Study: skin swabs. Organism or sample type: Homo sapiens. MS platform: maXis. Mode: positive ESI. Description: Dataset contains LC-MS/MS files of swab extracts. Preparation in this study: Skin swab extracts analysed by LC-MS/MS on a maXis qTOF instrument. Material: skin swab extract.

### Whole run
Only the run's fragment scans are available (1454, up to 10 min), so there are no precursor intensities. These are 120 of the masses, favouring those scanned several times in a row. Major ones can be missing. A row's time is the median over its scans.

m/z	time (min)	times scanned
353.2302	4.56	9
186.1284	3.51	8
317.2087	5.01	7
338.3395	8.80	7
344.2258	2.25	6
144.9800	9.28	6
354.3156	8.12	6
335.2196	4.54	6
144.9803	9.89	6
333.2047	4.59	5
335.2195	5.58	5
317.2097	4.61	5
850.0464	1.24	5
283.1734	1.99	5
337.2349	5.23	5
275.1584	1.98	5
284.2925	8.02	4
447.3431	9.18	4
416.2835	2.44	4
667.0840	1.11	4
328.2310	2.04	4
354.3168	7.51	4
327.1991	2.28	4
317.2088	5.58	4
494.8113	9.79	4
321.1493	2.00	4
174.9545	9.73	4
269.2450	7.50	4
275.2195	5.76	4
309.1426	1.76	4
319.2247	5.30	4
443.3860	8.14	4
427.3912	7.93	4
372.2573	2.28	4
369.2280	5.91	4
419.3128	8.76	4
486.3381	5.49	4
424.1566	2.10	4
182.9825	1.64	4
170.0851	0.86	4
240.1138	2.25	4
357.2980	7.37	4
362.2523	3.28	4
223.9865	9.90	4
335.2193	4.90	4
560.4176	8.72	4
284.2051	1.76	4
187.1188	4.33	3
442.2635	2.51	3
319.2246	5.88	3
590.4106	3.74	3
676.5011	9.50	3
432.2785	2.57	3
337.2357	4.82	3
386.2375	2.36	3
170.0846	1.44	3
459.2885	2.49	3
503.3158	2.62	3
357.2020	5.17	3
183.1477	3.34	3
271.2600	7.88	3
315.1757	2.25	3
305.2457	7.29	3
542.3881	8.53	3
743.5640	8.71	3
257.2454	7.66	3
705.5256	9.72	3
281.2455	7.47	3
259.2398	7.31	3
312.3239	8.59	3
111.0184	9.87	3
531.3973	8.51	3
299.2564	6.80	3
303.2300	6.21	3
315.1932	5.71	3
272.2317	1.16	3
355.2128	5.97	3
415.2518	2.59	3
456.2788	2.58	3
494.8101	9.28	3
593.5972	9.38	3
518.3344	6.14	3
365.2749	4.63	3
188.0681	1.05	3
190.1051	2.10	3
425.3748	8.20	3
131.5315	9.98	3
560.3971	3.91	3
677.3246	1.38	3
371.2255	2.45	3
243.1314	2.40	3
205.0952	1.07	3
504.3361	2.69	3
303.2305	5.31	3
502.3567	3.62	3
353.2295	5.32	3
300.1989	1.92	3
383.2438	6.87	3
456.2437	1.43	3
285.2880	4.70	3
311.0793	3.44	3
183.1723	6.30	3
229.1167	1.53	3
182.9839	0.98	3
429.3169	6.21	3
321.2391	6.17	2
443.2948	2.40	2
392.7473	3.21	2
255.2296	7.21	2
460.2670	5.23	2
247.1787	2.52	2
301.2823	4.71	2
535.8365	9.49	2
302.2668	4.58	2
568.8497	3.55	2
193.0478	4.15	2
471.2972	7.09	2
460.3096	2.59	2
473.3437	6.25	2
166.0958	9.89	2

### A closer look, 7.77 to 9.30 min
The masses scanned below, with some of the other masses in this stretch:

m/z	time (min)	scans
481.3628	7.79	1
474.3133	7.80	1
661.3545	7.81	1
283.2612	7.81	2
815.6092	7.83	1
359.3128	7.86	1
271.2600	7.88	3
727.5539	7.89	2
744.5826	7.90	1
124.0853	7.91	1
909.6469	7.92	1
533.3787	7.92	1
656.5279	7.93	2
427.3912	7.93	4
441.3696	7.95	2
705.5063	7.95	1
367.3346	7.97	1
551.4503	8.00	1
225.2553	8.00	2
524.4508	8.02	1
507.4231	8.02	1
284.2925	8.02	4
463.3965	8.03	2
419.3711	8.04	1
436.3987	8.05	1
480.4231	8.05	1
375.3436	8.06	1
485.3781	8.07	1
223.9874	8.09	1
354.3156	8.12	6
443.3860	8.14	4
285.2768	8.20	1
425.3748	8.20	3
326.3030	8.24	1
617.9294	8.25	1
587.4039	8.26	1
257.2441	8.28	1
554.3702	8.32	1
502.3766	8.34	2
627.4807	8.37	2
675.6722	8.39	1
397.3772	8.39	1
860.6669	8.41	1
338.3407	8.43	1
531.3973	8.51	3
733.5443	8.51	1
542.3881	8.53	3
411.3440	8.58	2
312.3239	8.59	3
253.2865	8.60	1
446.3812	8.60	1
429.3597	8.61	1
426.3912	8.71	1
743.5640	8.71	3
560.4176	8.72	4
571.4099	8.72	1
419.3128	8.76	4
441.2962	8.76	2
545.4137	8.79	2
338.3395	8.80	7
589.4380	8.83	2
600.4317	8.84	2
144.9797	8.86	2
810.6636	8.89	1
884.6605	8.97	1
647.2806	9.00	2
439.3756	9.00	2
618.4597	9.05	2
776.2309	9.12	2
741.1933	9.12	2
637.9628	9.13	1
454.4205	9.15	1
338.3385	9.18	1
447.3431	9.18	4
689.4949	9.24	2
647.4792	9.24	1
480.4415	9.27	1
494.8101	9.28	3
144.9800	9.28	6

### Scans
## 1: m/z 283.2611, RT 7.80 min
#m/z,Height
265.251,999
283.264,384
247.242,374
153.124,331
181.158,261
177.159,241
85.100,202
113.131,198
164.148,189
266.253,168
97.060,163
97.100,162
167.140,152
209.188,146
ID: Composition C18H35O2+; not identified further.
Fragment ions:
283.264 precursor
265.251 C18H33O+ loss of H2O
247.242 C18H31+ loss of 2 H2O
209.188 C14H25O+ loss of C4H10O
181.158 C12H21O+
113.131 C8H17+
97.100 C7H13+
85.100 C6H13+

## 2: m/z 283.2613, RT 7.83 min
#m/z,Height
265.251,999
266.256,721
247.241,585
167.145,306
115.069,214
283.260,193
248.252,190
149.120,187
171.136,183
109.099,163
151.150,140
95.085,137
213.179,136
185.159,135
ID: Composition C18H35O2+; not identified further.
Fragment ions:
283.260 precursor
265.251 C18H33O+ loss of H2O
247.241 C18H31+ loss of 2 H2O
167.145 C11H19O+
109.099 C8H13+
95.085 C7H11+

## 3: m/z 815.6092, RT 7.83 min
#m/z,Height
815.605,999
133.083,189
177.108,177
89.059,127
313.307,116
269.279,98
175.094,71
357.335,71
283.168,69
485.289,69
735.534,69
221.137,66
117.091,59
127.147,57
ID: Small ions: 127.147 C9H19+, 89.059 C4H9O2+. No confident formula. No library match.

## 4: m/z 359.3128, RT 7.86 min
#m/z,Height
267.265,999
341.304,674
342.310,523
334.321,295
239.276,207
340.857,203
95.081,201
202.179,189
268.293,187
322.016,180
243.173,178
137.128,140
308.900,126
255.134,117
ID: A weak lead: MG 18:0, C21H42O4, [M+H]+.

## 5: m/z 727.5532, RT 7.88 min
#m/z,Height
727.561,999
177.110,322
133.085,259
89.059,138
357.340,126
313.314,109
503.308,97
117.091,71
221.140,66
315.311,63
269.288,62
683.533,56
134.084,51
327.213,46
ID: Ion C38H79O12+, likely [M+H]+ of C38H78O12; structure open.

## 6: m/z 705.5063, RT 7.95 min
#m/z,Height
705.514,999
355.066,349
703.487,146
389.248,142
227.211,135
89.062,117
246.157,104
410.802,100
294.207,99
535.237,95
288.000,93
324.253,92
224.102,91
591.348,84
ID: Tentative composition C36H74NaO11+. This ion alone may not settle the call.

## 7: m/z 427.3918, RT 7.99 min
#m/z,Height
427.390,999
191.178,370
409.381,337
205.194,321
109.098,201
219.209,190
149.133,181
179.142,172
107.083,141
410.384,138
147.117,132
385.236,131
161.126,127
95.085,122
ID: Composition C30H51O+; not identified further. Class: Prenol lipids.
Fragment ions:
427.390 precursor
409.381 C30H49+ loss of H2O
219.209 C16H27+
205.194 C15H25+
191.178 C14H23+
179.142 C12H19O+
149.133 C11H17+
147.117 C11H15+
95.085 C7H11+
Structure candidates for C30H50O [M+H]+, most likely first:
0.07 cycloartenol, CC(C)=CCCC(C)C1CCC2(C)C3CCC4C(C)(C)C(O)CCC45CC35CCC12C
0.03 lanosterol, CC(C)=CCCC(C)C1CCC2(C)C3=C(CCC12C)C1(C)CCC(O)C(C)(C)C1CC3
0.90 not listed

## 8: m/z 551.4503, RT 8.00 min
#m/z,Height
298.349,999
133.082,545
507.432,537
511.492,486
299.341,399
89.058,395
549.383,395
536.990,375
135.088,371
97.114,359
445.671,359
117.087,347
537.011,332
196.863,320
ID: Tentative composition C30H63O8+. This spectrum alone may not be enough to confirm it.

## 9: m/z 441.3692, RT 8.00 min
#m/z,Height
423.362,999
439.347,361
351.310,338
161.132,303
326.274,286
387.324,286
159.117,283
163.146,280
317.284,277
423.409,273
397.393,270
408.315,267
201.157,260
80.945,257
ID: Mass differences fit H2O to 423.362. Formula candidates: C25H49N2O4+ 0.92. The first would be C25H48N2O4 as [M+H]+. Assuming C25H49N2O4+: assigned product ions: 423.362 C25H47N2O3+, 387.324 C21H43N2O4+, 317.284 C22H37O+, 201.157 C10H21N2O2+, 163.146 C7H19N2O2+, 161.132 C12H17+, 159.117 C12H15+. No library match.

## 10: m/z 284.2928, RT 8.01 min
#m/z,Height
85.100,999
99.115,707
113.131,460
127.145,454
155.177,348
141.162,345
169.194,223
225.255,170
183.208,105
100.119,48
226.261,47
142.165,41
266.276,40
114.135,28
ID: Tentative composition C18H38NO+. This scan alone may not settle the call.
Fragment ions:
225.255 C16H33+ loss of C2H5NO
169.194 C12H25+
113.131 C8H17+
99.115 C7H15+
85.100 C6H13+

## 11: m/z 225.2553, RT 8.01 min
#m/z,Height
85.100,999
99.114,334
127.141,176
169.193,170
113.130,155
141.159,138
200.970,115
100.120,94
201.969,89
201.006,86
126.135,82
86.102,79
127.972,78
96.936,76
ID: Composition C16H33+; not identified further. This scan alone may not settle the call.
Fragment ions:
169.193 C12H25+ loss of C4H8
85.100 C6H13+

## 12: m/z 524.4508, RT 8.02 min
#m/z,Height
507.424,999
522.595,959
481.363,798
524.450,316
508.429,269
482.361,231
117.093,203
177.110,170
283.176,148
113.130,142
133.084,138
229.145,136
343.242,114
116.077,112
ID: Tentative composition C28H62NO7+. This ion alone may not settle the call.

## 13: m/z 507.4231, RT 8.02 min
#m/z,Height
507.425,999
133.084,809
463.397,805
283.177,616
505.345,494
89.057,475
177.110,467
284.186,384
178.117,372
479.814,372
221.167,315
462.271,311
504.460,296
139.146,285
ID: Tentative composition C28H59O7+. This scan alone may not settle the call. Some main peaks are unassigned, so the spectrum may be mixed.

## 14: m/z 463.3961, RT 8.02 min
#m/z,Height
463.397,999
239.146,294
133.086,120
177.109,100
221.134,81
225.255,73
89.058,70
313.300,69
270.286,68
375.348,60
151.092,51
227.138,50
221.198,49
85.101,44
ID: Tentative composition C26H55O6+. This scan alone may not settle the call.

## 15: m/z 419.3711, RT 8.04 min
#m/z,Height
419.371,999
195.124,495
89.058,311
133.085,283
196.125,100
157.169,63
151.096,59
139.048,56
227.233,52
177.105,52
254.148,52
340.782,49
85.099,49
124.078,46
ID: [M+H]+ of C24H50O5; a weak lead is 2-[2-[2-(2-hexadecoxyethoxy)ethoxy]ethoxy]ethanol, CCCCCCCCCCCCCCCCOCCOCCOCCOCCO or something close to it. This scan alone may not settle the call.
Fragment ions:
419.371 precursor
195.124 C8H19O5+
151.096 C6H15O4+

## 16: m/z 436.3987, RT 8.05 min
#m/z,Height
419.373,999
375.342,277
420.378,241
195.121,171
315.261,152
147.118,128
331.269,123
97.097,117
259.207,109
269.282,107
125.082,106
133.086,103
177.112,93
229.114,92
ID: Elutes with scan 15, and the two masses fit one molecule, C24H50O5, as [M+H]+ there and [M+NH4]+ here. [M+NH4]+ of C24H50O5; a weak lead is 2-[2-[2-(2-hexadecoxyethoxy)ethoxy]ethoxy]ethanol, CCCCCCCCCCCCCCCCOCCOCCOCCOCCO or something close to it.
Fragment ions:
419.373 C24H51O5+ loss of NH3
195.121 C8H19O5+
147.118 C11H15+

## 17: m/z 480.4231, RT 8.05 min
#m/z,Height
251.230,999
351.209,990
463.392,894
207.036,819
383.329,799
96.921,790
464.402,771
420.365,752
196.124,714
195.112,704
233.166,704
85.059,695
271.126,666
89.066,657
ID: Tentative composition C26H58NO6+. This scan alone may not settle the call. Some main peaks are unassigned, so the spectrum may be mixed.

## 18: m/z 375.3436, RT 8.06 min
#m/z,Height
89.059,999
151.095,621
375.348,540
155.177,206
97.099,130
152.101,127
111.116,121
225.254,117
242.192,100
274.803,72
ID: [M+H]+ of C22H46O4; a weak lead is 2-[2-(2-hexadecoxyethoxy)ethoxy]ethanol, CCCCCCCCCCCCCCCCOCCOCCOCCO or something close to it.
Fragment ions:
375.348 precursor
151.095 C6H15O4+
111.116 C8H15+

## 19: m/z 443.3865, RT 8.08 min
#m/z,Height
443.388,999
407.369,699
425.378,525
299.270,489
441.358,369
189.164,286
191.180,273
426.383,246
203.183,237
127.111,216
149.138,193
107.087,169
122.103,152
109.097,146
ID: Composition C30H51O2+; not identified further.
Fragment ions:
443.388 precursor
425.378 C30H49O+ loss of H2O
407.369 C30H47+ loss of 2 H2O
299.270 C22H35+
191.180 C14H23+
189.164 C14H21+
127.111 C8H15O+
107.087 C8H11+

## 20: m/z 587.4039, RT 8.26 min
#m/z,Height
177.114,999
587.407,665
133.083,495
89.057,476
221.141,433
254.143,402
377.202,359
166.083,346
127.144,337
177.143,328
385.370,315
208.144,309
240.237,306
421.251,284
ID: No confident formula. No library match.

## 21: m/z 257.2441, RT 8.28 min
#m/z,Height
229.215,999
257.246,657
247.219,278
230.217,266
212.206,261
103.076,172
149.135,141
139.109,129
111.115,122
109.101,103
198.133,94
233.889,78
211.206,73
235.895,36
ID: [M+H]+ of C16H32O2; a weak lead is Ethyl myristate, CCCCCCCCCCCCCC(=O)OCC or something close to it. Class: Fatty Acyls. This scan alone may not settle the call.
Fragment ions:
257.246 precursor
229.215 C14H29O2+ loss of C2H4
211.206 C14H27O+ loss of C2H6O
109.101 C8H13+
103.076 C5H11O2+

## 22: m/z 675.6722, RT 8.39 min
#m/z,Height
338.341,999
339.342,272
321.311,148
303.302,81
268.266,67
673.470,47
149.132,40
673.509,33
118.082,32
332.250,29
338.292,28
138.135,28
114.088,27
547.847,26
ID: Composition C44H87N2O2+; not identified further. Class: Fatty Acyls.
Fragment ions:
338.341 C22H44NO+
321.311 C22H41O+
268.266 C17H34NO+
149.132 C11H17+

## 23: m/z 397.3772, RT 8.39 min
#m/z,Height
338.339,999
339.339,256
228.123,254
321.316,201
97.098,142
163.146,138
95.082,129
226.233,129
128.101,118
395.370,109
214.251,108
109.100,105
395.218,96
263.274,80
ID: Formula candidates: C24H49N2O2+ 0.73. The first would be C24H48N2O2 as [M+H]+. Assuming C24H49N2O2+: fragments: 339.339 C21H43N2O+, 338.339 C22H44NO+, 321.316 C22H41O+, 263.274 C19H35+, 214.251 C14H32N+, 163.146 C12H19+, 109.100 C8H13+. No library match.

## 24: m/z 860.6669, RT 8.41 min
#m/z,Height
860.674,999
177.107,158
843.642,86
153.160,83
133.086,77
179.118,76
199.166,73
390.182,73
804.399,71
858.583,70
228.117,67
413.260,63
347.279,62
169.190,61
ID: Mass differences fit NH3 to 843.642. No confident formula. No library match.

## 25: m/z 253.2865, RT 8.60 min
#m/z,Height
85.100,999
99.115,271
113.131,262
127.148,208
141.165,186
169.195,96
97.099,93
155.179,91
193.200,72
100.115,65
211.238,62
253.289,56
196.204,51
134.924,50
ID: Composition C18H37+; not identified further.
Fragment ions:
253.289 precursor
169.195 C12H25+ loss of C6H12
155.179 C11H23+ loss of C7H14
141.165 C10H21+
127.148 C9H19+
113.131 C8H17+
97.099 C7H13+
85.100 C6H13+

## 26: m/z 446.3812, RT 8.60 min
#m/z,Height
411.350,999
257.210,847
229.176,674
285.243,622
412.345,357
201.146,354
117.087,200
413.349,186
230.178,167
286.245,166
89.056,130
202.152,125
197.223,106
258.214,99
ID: Tentative composition C25H52NO5+.
Fragment ions:
412.345 C24H46NO4+
411.350 C25H47O4+ loss of H2O + NH3
285.243 C17H33O3+
257.210 C15H29O3+

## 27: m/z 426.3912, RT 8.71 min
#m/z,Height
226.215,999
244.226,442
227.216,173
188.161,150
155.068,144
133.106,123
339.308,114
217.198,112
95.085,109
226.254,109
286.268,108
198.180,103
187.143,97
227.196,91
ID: Formula candidates: C26H52NO3+ 0.40. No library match.

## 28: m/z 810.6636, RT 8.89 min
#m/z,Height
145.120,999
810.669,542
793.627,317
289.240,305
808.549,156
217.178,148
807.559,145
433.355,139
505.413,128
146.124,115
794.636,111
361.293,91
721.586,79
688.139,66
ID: Tentative composition C44H92NO11+.

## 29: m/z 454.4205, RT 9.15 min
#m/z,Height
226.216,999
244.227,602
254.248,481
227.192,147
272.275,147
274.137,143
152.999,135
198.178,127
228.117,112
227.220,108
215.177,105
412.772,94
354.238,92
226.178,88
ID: Formula candidates: C28H56NO3+ 0.29. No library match.

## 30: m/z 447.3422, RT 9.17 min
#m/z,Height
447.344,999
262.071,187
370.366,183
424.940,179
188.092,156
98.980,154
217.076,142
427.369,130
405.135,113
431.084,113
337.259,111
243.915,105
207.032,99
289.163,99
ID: Tentative composition C28H47O4+. This scan alone may not settle the call. Some main peaks are unassigned, so the spectrum may be mixed.

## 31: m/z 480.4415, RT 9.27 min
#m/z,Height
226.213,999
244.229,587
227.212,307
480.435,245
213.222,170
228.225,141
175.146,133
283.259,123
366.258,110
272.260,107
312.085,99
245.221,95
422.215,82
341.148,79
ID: Tentative composition C30H58NO3+. Some main peaks are unassigned, so the spectrum may be mixed.

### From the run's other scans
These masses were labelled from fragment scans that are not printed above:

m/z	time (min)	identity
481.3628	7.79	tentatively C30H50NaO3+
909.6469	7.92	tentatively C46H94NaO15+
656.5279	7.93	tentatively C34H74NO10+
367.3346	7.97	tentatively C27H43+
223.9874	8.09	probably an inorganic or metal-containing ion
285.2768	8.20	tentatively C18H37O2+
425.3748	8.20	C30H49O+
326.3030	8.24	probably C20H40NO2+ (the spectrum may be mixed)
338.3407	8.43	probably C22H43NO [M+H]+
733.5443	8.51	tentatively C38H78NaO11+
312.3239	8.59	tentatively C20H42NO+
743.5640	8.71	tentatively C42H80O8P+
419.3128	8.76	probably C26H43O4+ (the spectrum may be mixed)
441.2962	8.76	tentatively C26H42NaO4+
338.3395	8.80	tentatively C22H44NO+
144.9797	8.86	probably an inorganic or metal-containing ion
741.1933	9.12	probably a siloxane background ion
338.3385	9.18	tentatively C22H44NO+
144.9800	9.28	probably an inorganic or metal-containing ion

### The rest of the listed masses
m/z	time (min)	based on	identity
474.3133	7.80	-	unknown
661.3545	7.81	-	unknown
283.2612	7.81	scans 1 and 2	C18H35O2+
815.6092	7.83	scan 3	unknown
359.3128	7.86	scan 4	tentatively MG 18:0, C21H42O4 [M+H]+
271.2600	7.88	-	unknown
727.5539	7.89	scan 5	probably C38H78O12 [M+H]+
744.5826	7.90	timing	probably [M+NH4]+ of the molecule that gives 727.5539 (C38H78O12)
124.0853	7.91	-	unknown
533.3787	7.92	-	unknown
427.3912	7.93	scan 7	C30H51O+
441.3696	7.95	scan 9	unknown
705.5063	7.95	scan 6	tentatively C36H74NaO11+
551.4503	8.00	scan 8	tentatively C30H63O8+, in a PEG-type series, so probably a contaminant
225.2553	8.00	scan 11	probably C16H33+
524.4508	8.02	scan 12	tentatively C28H62NO7+
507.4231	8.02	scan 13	tentatively C28H59O7+ (the spectrum may be mixed), in a PEG-type series, so probably a contaminant
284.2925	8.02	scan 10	tentatively C18H38NO+
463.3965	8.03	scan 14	tentatively C26H55O6+, in a PEG-type series, so probably a contaminant
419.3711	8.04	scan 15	tentatively 2-[2-[2-(2-hexadecoxyethoxy)ethoxy]ethoxy]ethanol or an isomer, C24H50O5 [M+H]+, usually a lab contaminant
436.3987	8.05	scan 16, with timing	probably [M+NH4]+ of the molecule that gives 419.3711 (C24H50O5), usually a lab contaminant
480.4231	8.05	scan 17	tentatively C26H58NO6+ (the spectrum may be mixed)
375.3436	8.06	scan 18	tentatively 2-[2-(2-hexadecoxyethoxy)ethoxy]ethanol or an isomer, C22H46O4 [M+H]+, usually a lab contaminant
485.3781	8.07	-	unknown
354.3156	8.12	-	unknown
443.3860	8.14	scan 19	C30H51O2+
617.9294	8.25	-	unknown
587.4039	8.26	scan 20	unknown
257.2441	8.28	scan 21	tentatively Ethyl myristate or an isomer, C16H32O2 [M+H]+
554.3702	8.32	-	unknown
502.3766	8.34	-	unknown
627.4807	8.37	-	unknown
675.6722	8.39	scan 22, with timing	probably [2M+H]+ of the molecule that gives 338.3407 (C22H43NO)
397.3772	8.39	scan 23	unknown
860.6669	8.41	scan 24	unknown
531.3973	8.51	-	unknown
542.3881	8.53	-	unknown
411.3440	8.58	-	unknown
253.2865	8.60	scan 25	C18H37+
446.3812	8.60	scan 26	tentatively C25H52NO5+
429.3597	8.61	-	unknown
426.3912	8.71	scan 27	unknown
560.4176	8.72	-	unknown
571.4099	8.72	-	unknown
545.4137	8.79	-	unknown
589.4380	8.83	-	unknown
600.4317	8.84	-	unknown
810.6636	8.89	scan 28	tentatively C44H92NO11+
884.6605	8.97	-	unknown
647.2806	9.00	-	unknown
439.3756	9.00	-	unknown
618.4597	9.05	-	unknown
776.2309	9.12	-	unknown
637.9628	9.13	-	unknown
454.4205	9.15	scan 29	unknown
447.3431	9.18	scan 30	tentatively C28H47O4+ (the spectrum may be mixed)
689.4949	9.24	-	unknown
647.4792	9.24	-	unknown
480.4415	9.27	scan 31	tentatively C30H58NO3+ (the spectrum may be mixed)
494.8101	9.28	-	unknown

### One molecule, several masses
- At 7.89 min, 2 masses probably come from one molecule, C38H78O12: 727.5539 [M+H]+ and 744.5826 [M+NH4]+.
- At 8.04 min, 2 masses probably come from one molecule, tentatively 2-[2-[2-(2-hexadecoxyethoxy)ethoxy]ethoxy]ethanol or an isomer (C24H50O5), usually a lab contaminant: 419.3711 [M+H]+ and 436.3987 [M+NH4]+.
- At 8.43 min, 2 masses probably come from one molecule, C22H43NO: 338.3407 [M+H]+ and 675.6722 [2M+H]+.